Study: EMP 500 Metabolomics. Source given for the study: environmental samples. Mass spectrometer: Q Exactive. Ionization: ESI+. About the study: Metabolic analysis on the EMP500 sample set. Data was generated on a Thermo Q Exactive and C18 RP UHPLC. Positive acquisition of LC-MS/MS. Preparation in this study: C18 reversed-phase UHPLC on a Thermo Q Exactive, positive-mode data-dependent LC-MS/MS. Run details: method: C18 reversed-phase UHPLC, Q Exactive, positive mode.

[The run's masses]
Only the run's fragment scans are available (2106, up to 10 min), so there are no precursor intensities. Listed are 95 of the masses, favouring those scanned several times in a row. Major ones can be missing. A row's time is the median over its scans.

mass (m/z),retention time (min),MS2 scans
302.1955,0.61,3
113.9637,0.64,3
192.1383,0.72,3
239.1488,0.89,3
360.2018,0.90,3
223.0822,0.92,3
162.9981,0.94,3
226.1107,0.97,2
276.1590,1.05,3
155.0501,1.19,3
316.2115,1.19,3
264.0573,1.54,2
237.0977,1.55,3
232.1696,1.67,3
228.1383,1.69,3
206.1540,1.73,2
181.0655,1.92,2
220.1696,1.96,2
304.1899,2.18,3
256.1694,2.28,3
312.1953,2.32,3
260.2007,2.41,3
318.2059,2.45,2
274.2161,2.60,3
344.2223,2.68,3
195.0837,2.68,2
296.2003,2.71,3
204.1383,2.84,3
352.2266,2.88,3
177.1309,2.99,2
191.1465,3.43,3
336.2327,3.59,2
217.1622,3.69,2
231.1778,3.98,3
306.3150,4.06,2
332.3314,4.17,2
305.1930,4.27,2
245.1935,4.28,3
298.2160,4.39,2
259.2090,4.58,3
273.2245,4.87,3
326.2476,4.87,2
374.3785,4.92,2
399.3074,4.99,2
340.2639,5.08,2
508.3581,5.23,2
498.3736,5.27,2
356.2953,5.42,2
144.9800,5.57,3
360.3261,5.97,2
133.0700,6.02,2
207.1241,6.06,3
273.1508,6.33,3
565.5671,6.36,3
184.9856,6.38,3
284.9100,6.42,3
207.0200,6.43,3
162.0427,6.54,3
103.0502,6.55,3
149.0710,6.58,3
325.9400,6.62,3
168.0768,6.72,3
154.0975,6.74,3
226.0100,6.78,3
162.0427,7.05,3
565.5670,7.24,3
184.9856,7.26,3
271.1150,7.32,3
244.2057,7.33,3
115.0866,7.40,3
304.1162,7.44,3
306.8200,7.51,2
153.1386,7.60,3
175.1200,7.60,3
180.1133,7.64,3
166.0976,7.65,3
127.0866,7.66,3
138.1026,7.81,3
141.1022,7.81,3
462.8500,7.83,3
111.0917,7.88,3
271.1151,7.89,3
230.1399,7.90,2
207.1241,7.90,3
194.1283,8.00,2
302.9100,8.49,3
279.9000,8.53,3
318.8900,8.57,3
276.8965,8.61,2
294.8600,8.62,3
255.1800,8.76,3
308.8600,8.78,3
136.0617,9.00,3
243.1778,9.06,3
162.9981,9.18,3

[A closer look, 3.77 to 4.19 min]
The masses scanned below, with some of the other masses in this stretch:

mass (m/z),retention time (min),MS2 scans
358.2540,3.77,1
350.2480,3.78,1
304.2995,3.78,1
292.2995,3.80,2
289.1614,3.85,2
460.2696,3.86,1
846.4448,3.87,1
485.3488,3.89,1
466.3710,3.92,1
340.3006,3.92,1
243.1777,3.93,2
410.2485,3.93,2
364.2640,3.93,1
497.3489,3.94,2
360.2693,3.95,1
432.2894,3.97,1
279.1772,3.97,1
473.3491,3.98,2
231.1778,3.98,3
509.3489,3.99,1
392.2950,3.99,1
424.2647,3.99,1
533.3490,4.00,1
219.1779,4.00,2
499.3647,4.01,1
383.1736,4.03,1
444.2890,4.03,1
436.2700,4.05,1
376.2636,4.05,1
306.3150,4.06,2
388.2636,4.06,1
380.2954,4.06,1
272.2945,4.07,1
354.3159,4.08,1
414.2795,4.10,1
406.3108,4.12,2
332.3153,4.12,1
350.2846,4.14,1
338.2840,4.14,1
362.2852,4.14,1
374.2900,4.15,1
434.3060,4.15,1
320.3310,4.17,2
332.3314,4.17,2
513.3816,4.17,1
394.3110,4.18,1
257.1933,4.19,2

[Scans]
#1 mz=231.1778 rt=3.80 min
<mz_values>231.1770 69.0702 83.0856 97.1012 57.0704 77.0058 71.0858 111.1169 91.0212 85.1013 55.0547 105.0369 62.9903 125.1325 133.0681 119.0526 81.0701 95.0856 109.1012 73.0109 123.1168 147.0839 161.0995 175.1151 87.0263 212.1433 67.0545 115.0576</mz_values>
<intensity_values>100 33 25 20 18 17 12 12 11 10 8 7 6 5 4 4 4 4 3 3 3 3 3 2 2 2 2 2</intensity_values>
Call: C13H27OS+; most likely C13H26OS as [M+H]+. No structure assigned.
Peak assignments:
- 55.0547 C4H7+
- 57.0704 C4H9+
- 62.9903 CH3OS+
- 67.0545 C5H7+
- 69.0702 C5H9+
- 71.0858 C5H11+
- 73.0109 C3H5S+
- 77.0058 C2H5OS+
- 81.0701 C6H9+
- 83.0856 C6H11+
- 85.1013 C6H13+
- 87.0263 C4H7S+
- 91.0212 C3H7OS+
- 95.0856 C7H11+
- 97.1012 C7H13+
- 105.0369 C4H9OS+
- 109.1012 C8H13+
- 111.1169 C8H15+
- 115.0576 C6H11S+
- 119.0526 C5H11OS+
- 123.1168 C9H15+
- 125.1325 C9H17+
- 133.0681 C6H13OS+ (C7H14 lost)
- 147.0839 C7H15OS+ (C6H12 lost)
- 161.0995 C8H17OS+ (C5H10 lost)
- 175.1151 C9H19OS+ (C4H8 lost)
- 231.1770 C13H27OS+ precursor
Candidates for C13H26OS [M+H]+, with the chance of each:
- 1-sulfinyltridecane, CCCCCCCCCCCCC=S=O, p=0.11
- not listed, p=0.89

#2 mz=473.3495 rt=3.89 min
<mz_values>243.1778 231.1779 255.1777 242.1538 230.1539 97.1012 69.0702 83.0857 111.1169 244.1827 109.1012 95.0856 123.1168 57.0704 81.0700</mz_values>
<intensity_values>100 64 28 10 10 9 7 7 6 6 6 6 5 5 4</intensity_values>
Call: Small ions: 111.1169 C8H15+, 109.1012 C8H13+, 97.1012 C7H13+, 95.0856 C7H11+, 83.0857 C6H11+, 69.0702 C5H9+.

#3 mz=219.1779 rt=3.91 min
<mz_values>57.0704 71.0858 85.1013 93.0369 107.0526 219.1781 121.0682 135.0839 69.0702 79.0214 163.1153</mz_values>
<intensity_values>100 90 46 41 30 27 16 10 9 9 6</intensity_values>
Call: C12H27OS+; most likely C12H26OS as [M+H]+. No structure assigned.
Peak assignments:
- 57.0704 C4H9+
- 69.0702 C5H9+
- 71.0858 C5H11+
- 79.0214 C2H7OS+
- 85.1013 C6H13+
- 93.0369 C3H9OS+
- 107.0526 C4H11OS+
- 121.0682 C5H13OS+ (C7H14 lost)
- 135.0839 C6H15OS+ (C6H12 lost)
- 163.1153 C8H19OS+ (C4H8 lost)
- 219.1781 C12H27OS+ precursor

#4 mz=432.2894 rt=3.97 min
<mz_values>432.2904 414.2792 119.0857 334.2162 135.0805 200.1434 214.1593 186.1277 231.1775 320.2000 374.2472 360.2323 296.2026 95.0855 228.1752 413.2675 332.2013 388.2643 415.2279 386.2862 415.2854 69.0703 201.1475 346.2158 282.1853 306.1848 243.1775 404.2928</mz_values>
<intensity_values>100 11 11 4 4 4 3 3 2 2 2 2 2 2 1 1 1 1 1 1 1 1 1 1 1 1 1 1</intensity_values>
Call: Best ion formula, uncertain: C29H38NO2+.
Peak assignments:
- 69.0703 C5H9+
- 95.0855 C7H11+
- 119.0857 C9H11+
- 135.0805 C9H11O+
- 186.1277 C13H16N+
- 200.1434 C14H18N+
- 214.1593 C15H20N+
- 228.1752 C16H22N+
- 282.1853 C19H24NO+
- 296.2026 C20H26NO+
- 306.1848 C21H24NO+
- 320.2000 C22H26NO+
- 332.2013 C23H26NO+
- 334.2162 C23H28NO+ (C6H10O lost)
- 346.2158 C24H28NO+ (C5H10O lost)
- 360.2323 C25H30NO+ (C4H8O lost)
- 374.2472 C26H32NO+ (C3H6O lost)
- 386.2862 C28H36N+ (CH2O2 lost)
- 388.2643 C27H34NO+ (C2H4O lost)
- 414.2792 C29H36NO+ (H2O lost)
- 432.2904 C29H38NO2+ precursor

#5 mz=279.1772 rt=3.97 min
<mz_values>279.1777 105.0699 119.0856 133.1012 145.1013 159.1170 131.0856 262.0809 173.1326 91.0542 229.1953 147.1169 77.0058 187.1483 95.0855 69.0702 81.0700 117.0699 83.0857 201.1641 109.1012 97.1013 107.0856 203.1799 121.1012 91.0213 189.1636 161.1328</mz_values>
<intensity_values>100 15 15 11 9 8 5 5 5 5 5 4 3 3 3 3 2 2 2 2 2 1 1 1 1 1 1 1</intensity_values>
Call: Small ions: 173.1326 C13H17+, 161.1328 C12H17+, 159.1170 C12H15+, 147.1169 C11H15+, 145.1013 C11H13+, 133.1012 C10H13+, 131.0856 C10H11+, 121.1012 C9H13+, 119.0856 C9H11+, 117.0699 C9H9+, 109.1012 C8H13+, 107.0856 C8H11+, 105.0699 C8H9+, 97.1013 C7H13+, 95.0855 C7H11+, 91.0542 C7H7+, 83.0857 C6H11+, 81.0700 C6H9+, 69.0702 C5H9+. Possible markers: 91.0542 (benzyl or tropylium). Formula candidates: C17H27OS+ 0.18.

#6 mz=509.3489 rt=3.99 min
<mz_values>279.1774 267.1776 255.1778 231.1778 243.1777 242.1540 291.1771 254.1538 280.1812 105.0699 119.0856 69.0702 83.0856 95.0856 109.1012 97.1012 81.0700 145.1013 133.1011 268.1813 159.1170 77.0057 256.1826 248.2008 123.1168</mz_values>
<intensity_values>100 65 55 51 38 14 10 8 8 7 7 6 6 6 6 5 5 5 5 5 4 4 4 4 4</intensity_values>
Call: The ion at 255.1778 would be the monomer if this is a proton-bound dimer. Small ions: 145.1013 C11H13+, 133.1011 C10H13+, 119.0856 C9H11+, 109.1012 C8H13+, 105.0699 C8H9+, 97.1012 C7H13+, 95.0856 C7H11+, 83.0856 C6H11+, 81.0700 C6H9+, 69.0702 C5H9+.

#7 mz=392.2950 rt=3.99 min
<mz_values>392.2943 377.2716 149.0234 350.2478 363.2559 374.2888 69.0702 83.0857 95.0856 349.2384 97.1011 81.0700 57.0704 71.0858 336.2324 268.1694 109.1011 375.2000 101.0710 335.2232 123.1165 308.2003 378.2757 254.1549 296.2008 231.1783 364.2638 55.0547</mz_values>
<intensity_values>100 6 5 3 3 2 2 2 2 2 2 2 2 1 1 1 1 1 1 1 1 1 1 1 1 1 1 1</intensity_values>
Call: Mass differences fit C2H4 to 364.2638, C3H6 to 350.2478, C4H8 to 336.2324. Small ions: 123.1165 C9H15+, 109.1011 C8H13+, 101.0710 C4H9N2O+, 97.1011 C7H13+, 95.0856 C7H11+, 83.0857 C6H11+, 81.0700 C6H9+, 71.0858 C5H11+, 69.0702 C5H9+, 57.0704 C4H9+, 55.0547 C4H7+.

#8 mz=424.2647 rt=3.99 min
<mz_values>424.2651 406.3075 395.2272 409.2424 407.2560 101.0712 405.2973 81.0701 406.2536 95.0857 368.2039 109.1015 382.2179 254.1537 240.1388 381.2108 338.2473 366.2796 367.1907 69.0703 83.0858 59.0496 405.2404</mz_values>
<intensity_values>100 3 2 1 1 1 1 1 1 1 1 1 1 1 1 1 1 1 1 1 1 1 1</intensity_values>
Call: Best ion formula, uncertain: C21H39NNaO6+. This ion alone may not settle the call.

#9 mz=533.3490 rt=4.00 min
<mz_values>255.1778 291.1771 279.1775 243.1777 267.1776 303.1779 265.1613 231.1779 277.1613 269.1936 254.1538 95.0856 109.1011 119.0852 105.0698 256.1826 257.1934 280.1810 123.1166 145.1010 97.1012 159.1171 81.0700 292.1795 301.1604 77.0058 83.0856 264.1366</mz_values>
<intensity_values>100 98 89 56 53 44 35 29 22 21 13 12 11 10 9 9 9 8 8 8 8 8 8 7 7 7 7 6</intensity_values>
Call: The ion at 267.1776 would be the monomer if this is a proton-bound dimer. Small ions: 159.1171 C12H15+, 145.1010 C11H13+, 123.1166 C9H15+, 119.0852 C9H11+, 109.1011 C8H13+, 105.0698 C8H9+, 97.1012 C7H13+, 95.0856 C7H11+, 83.0856 C6H11+, 81.0700 C6H9+.

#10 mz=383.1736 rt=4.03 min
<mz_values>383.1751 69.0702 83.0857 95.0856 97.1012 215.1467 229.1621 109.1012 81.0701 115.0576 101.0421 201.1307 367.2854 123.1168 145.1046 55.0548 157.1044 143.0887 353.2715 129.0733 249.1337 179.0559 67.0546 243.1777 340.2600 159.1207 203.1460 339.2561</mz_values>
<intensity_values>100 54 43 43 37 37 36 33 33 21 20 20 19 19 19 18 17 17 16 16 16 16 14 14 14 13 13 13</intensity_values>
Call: Best ion formula, uncertain: C23H24N2NaO2+. This ion alone may not settle the call.

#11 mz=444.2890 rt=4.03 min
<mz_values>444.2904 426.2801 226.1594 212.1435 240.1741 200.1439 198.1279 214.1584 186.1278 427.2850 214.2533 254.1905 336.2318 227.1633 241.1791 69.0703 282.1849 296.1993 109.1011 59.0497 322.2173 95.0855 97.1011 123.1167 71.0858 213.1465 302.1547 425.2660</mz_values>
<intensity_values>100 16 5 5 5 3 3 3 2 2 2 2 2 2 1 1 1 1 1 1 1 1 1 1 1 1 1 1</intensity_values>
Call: Mass differences fit H2O to 426.2801. Formula candidates: C30H38NO2+ 0.86; C22H42N3O4S+ 0.14. Assuming C30H38NO2+: fragments: 426.2801 C30H36NO+, 336.2318 C23H30NO+, 322.2173 C22H28NO+, 302.1547 C21H20NO+, 282.1849 C19H24NO+, 254.1905 C18H24N+, 240.1741 C17H22N+, 226.1594 C16H20N+, 214.1584 C15H20N+, 212.1435 C15H18N+, 200.1439 C14H18N+, 198.1279 C14H16N+, 186.1278 C13H16N+, 123.1167 C9H15+, 109.1011 C8H13+, 97.1011 C7H13+, 95.0855 C7H11+, 71.0858 C5H11+, 69.0703 C5H9+, 59.0497 C3H7O+.

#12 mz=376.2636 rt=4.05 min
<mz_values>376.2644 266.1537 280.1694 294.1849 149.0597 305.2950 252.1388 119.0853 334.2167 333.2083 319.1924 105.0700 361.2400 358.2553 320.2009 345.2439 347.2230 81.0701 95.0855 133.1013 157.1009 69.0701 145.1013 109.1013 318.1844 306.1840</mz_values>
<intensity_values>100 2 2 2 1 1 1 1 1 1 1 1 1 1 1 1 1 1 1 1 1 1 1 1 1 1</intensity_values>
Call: Precursor ion composition C26H34NO+; no structure assigned.
Peak assignments:
- 69.0701 C5H9+
- 81.0701 C6H9+
- 95.0855 C7H11+
- 105.0700 C8H9+
- 109.1013 C8H13+
- 119.0853 C9H11+
- 133.1013 C10H13+
- 145.1013 C11H13+
- 157.1009 C12H13+
- 252.1388 C17H18NO+
- 266.1537 C18H20NO+
- 280.1694 C19H22NO+ (C7H12 lost)
- 294.1849 C20H24NO+ (C6H10 lost)
- 306.1840 C21H24NO+ (C5H10 lost)
- 318.1844 C22H24NO+ (C4H10 lost)
- 319.1924 C22H25NO+•
- 320.2009 C22H26NO+ (C4H8 lost)
- 333.2083 C23H27NO+•
- 334.2167 C23H28NO+ (C3H6 lost)
- 345.2439 C25H31N+•
- 347.2230 C24H29NO+•
- 358.2553 C26H32N+ (H2O lost)
- 361.2400 C25H31NO+•
- 376.2644 C26H34NO+ precursor

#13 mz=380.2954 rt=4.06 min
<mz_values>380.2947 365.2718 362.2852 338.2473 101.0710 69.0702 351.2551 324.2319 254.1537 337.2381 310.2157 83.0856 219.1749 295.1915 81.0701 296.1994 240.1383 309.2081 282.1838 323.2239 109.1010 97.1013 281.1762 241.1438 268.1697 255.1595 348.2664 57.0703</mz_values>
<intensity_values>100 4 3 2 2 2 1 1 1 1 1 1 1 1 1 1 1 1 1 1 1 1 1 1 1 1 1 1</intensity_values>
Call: Formula C26H37NO ([M+H]+), rings plus double bonds: 9. No structure assigned.
Peak assignments:
- 57.0703 C4H9+
- 69.0702 C5H9+
- 81.0701 C6H9+
- 83.0856 C6H11+
- 97.1013 C7H13+
- 109.1010 C8H13+
- 219.1749 C15H23O+
- 240.1383 C16H18NO+
- 254.1537 C17H20NO+
- 268.1697 C18H22NO+
- 281.1762 C19H23NO+•
- 296.1994 C20H26NO+ (C6H12 lost)
- 309.2081 C21H27NO+•
- 310.2157 C21H28NO+ (C5H10 lost)
- 323.2239 C22H29NO+•
- 324.2319 C22H30NO+ (C4H8 lost)
- 338.2473 C23H32NO+ (C3H6 lost)
- 351.2551 C24H33NO+•
- 362.2852 C26H36N+ (H2O lost)
- 365.2718 C25H35NO+•
- 380.2947 C26H38NO+ precursor

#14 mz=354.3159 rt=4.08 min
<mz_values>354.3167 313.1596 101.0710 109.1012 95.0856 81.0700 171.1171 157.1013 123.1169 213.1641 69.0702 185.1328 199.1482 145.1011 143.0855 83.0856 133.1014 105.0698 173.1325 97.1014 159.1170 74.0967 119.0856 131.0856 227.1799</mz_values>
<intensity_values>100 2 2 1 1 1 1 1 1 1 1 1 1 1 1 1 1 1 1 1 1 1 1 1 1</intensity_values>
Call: Small ions: 173.1325 C13H17+, 171.1171 C13H15+, 159.1170 C12H15+, 157.1013 C12H13+, 145.1011 C11H13+, 143.0855 C11H11+, 133.1014 C10H13+, 131.0856 C10H11+, 123.1169 C9H15+, 119.0856 C9H11+, 109.1012 C8H13+, 105.0698 C8H9+, 101.0710 C4H9N2O+, 97.1014 C7H13+, 95.0856 C7H11+, 83.0856 C6H11+, 81.0700 C6H9+, 74.0967 C4H12N+, 69.0702 C5H9+.

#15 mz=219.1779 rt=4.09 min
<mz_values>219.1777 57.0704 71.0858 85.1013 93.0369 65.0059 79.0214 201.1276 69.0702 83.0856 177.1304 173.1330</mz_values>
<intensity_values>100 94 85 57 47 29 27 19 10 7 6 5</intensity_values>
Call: C12H27OS+; most likely C12H26OS as [M+H]+. No structure assigned.
Peak assignments:
- 57.0704 C4H9+
- 65.0059 CH5OS+
- 69.0702 C5H9+
- 71.0858 C5H11+
- 79.0214 C2H7OS+
- 83.0856 C6H11+
- 85.1013 C6H13+
- 93.0369 C3H9OS+
- 177.1304 C9H21OS+ (C3H6 lost)
- 219.1777 C12H27OS+ precursor

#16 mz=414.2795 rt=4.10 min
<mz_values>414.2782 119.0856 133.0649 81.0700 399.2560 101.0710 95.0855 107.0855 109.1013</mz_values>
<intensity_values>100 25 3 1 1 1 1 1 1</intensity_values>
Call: Formula only (level 4): C29H35NO, [M+H]+.
Peak assignments:
- 81.0700 C6H9+
- 95.0855 C7H11+
- 107.0855 C8H11+
- 109.1013 C8H13+
- 119.0856 C9H11+
- 133.0649 C9H9O+
- 414.2782 C29H36NO+ precursor

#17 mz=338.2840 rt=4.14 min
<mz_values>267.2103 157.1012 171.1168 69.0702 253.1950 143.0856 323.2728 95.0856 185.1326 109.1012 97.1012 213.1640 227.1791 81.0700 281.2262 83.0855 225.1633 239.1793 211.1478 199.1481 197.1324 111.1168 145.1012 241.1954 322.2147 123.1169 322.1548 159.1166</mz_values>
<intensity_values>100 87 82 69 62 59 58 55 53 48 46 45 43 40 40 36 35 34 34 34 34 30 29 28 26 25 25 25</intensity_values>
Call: Best ion formula, uncertain: C24H36N+.
Peak assignments:
- 69.0702 C5H9+
- 81.0700 C6H9+
- 83.0855 C6H11+
- 95.0856 C7H11+
- 97.1012 C7H13+
- 109.1012 C8H13+
- 111.1168 C8H15+
- 123.1169 C9H15+
- 143.0856 C11H11+
- 145.1012 C11H13+
- 157.1012 C12H13+
- 159.1166 C12H15+
- 171.1168 C13H15+
- 185.1326 C14H17+
- 197.1324 C15H17+
- 199.1481 C15H19+
- 211.1478 C16H19+
- 213.1640 C16H21+
- 225.1633 C17H21+
- 227.1791 C17H23+
- 239.1793 C18H23+ (C6H13N lost)
- 241.1954 C18H25+ (C6H11N lost)
- 253.1950 C19H25+ (C5H11N lost)
- 267.2103 C20H27+ (C4H9N lost)
- 281.2262 C21H29+ (C3H7N lost)

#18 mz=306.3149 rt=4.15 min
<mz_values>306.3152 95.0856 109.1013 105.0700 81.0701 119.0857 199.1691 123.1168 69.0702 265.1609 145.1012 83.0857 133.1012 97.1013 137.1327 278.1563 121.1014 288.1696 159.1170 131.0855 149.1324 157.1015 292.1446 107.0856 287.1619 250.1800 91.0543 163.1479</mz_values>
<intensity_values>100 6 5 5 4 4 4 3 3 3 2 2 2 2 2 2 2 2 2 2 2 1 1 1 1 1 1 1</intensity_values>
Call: Formula candidates: C21H40N+ 0.77. Assuming C21H40N+: assigned product ions: 163.1479 C12H19+, 149.1324 C11H17+, 137.1327 C10H17+, 133.1012 C10H13+, 123.1168 C9H15+, 121.1014 C9H13+, 119.0857 C9H11+, 109.1013 C8H13+, 107.0856 C8H11+, 105.0700 C8H9+, 97.1013 C7H13+, 95.0856 C7H11+, 91.0543 C7H7+, 83.0857 C6H11+, 81.0701 C6H9+, 69.0702 C5H9+.

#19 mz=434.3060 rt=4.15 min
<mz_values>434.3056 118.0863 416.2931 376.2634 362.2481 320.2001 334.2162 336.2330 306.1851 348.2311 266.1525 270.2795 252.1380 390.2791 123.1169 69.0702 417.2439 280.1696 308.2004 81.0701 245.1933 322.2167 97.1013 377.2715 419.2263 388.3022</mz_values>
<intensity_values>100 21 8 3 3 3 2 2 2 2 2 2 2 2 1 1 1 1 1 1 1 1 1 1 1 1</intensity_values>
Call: Level 4: C29H40NO2+.
Peak assignments:
- 69.0702 C5H9+
- 81.0701 C6H9+
- 97.1013 C7H13+
- 118.0863 C5H12NO2+
- 123.1169 C9H15+
- 252.1380 C17H18NO+
- 280.1696 C19H22NO+
- 306.1851 C21H24NO+
- 308.2004 C21H26NO+
- 320.2001 C22H26NO+
- 322.2167 C22H28NO+
- 334.2162 C23H28NO+
- 336.2330 C23H30NO+ (C6H10O lost)
- 348.2311 C24H30NO+ (C5H10O lost)
- 362.2481 C25H32NO+ (C4H8O lost)
- 376.2634 C26H34NO+ (C3H6O lost)
- 388.3022 C28H38N+ (CH2O2 lost)
- 390.2791 C27H36NO+ (C2H4O lost)
- 416.2931 C29H38NO+ (H2O lost)
- 434.3056 C29H40NO2+ precursor

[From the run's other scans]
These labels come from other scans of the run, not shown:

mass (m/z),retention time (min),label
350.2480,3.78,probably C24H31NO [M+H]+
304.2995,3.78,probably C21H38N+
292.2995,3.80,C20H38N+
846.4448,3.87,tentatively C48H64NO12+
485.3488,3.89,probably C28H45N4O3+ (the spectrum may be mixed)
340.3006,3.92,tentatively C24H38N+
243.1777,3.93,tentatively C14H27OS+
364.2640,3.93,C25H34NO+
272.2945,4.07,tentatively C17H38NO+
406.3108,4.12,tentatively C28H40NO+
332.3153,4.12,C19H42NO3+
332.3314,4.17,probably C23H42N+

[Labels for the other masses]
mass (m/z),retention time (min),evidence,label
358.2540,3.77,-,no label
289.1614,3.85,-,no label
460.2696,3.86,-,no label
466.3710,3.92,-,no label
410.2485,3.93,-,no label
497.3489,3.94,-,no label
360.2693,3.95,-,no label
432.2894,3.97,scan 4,tentatively C29H38NO2+
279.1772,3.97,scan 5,no label
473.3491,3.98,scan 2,no label
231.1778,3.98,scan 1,probably C13H26OS [M+H]+
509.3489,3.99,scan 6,no label
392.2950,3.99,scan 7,no label
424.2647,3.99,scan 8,tentatively C21H39NNaO6+
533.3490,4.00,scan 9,no label
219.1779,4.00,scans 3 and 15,probably C12H26OS [M+H]+
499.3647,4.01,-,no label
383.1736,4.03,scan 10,tentatively C23H24N2NaO2+
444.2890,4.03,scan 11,no label
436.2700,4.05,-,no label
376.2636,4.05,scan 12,C26H34NO+
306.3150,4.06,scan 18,no label
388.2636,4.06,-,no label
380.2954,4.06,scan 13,probably C26H37NO [M+H]+
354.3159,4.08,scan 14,no label
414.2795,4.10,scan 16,probably C29H35NO [M+H]+
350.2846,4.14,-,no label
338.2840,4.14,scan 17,tentatively C24H36N+
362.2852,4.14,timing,probably [M+H-H2O]+ of the molecule that gives 380.2954 (C26H37NO)
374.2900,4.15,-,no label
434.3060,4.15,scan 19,C29H40NO2+
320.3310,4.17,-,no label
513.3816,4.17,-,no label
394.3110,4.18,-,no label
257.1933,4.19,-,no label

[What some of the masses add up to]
- At 4.06 min, 2 masses probably come from one molecule, C26H37NO: 380.2954 [M+H]+ and 362.2852 [M+H-H2O]+.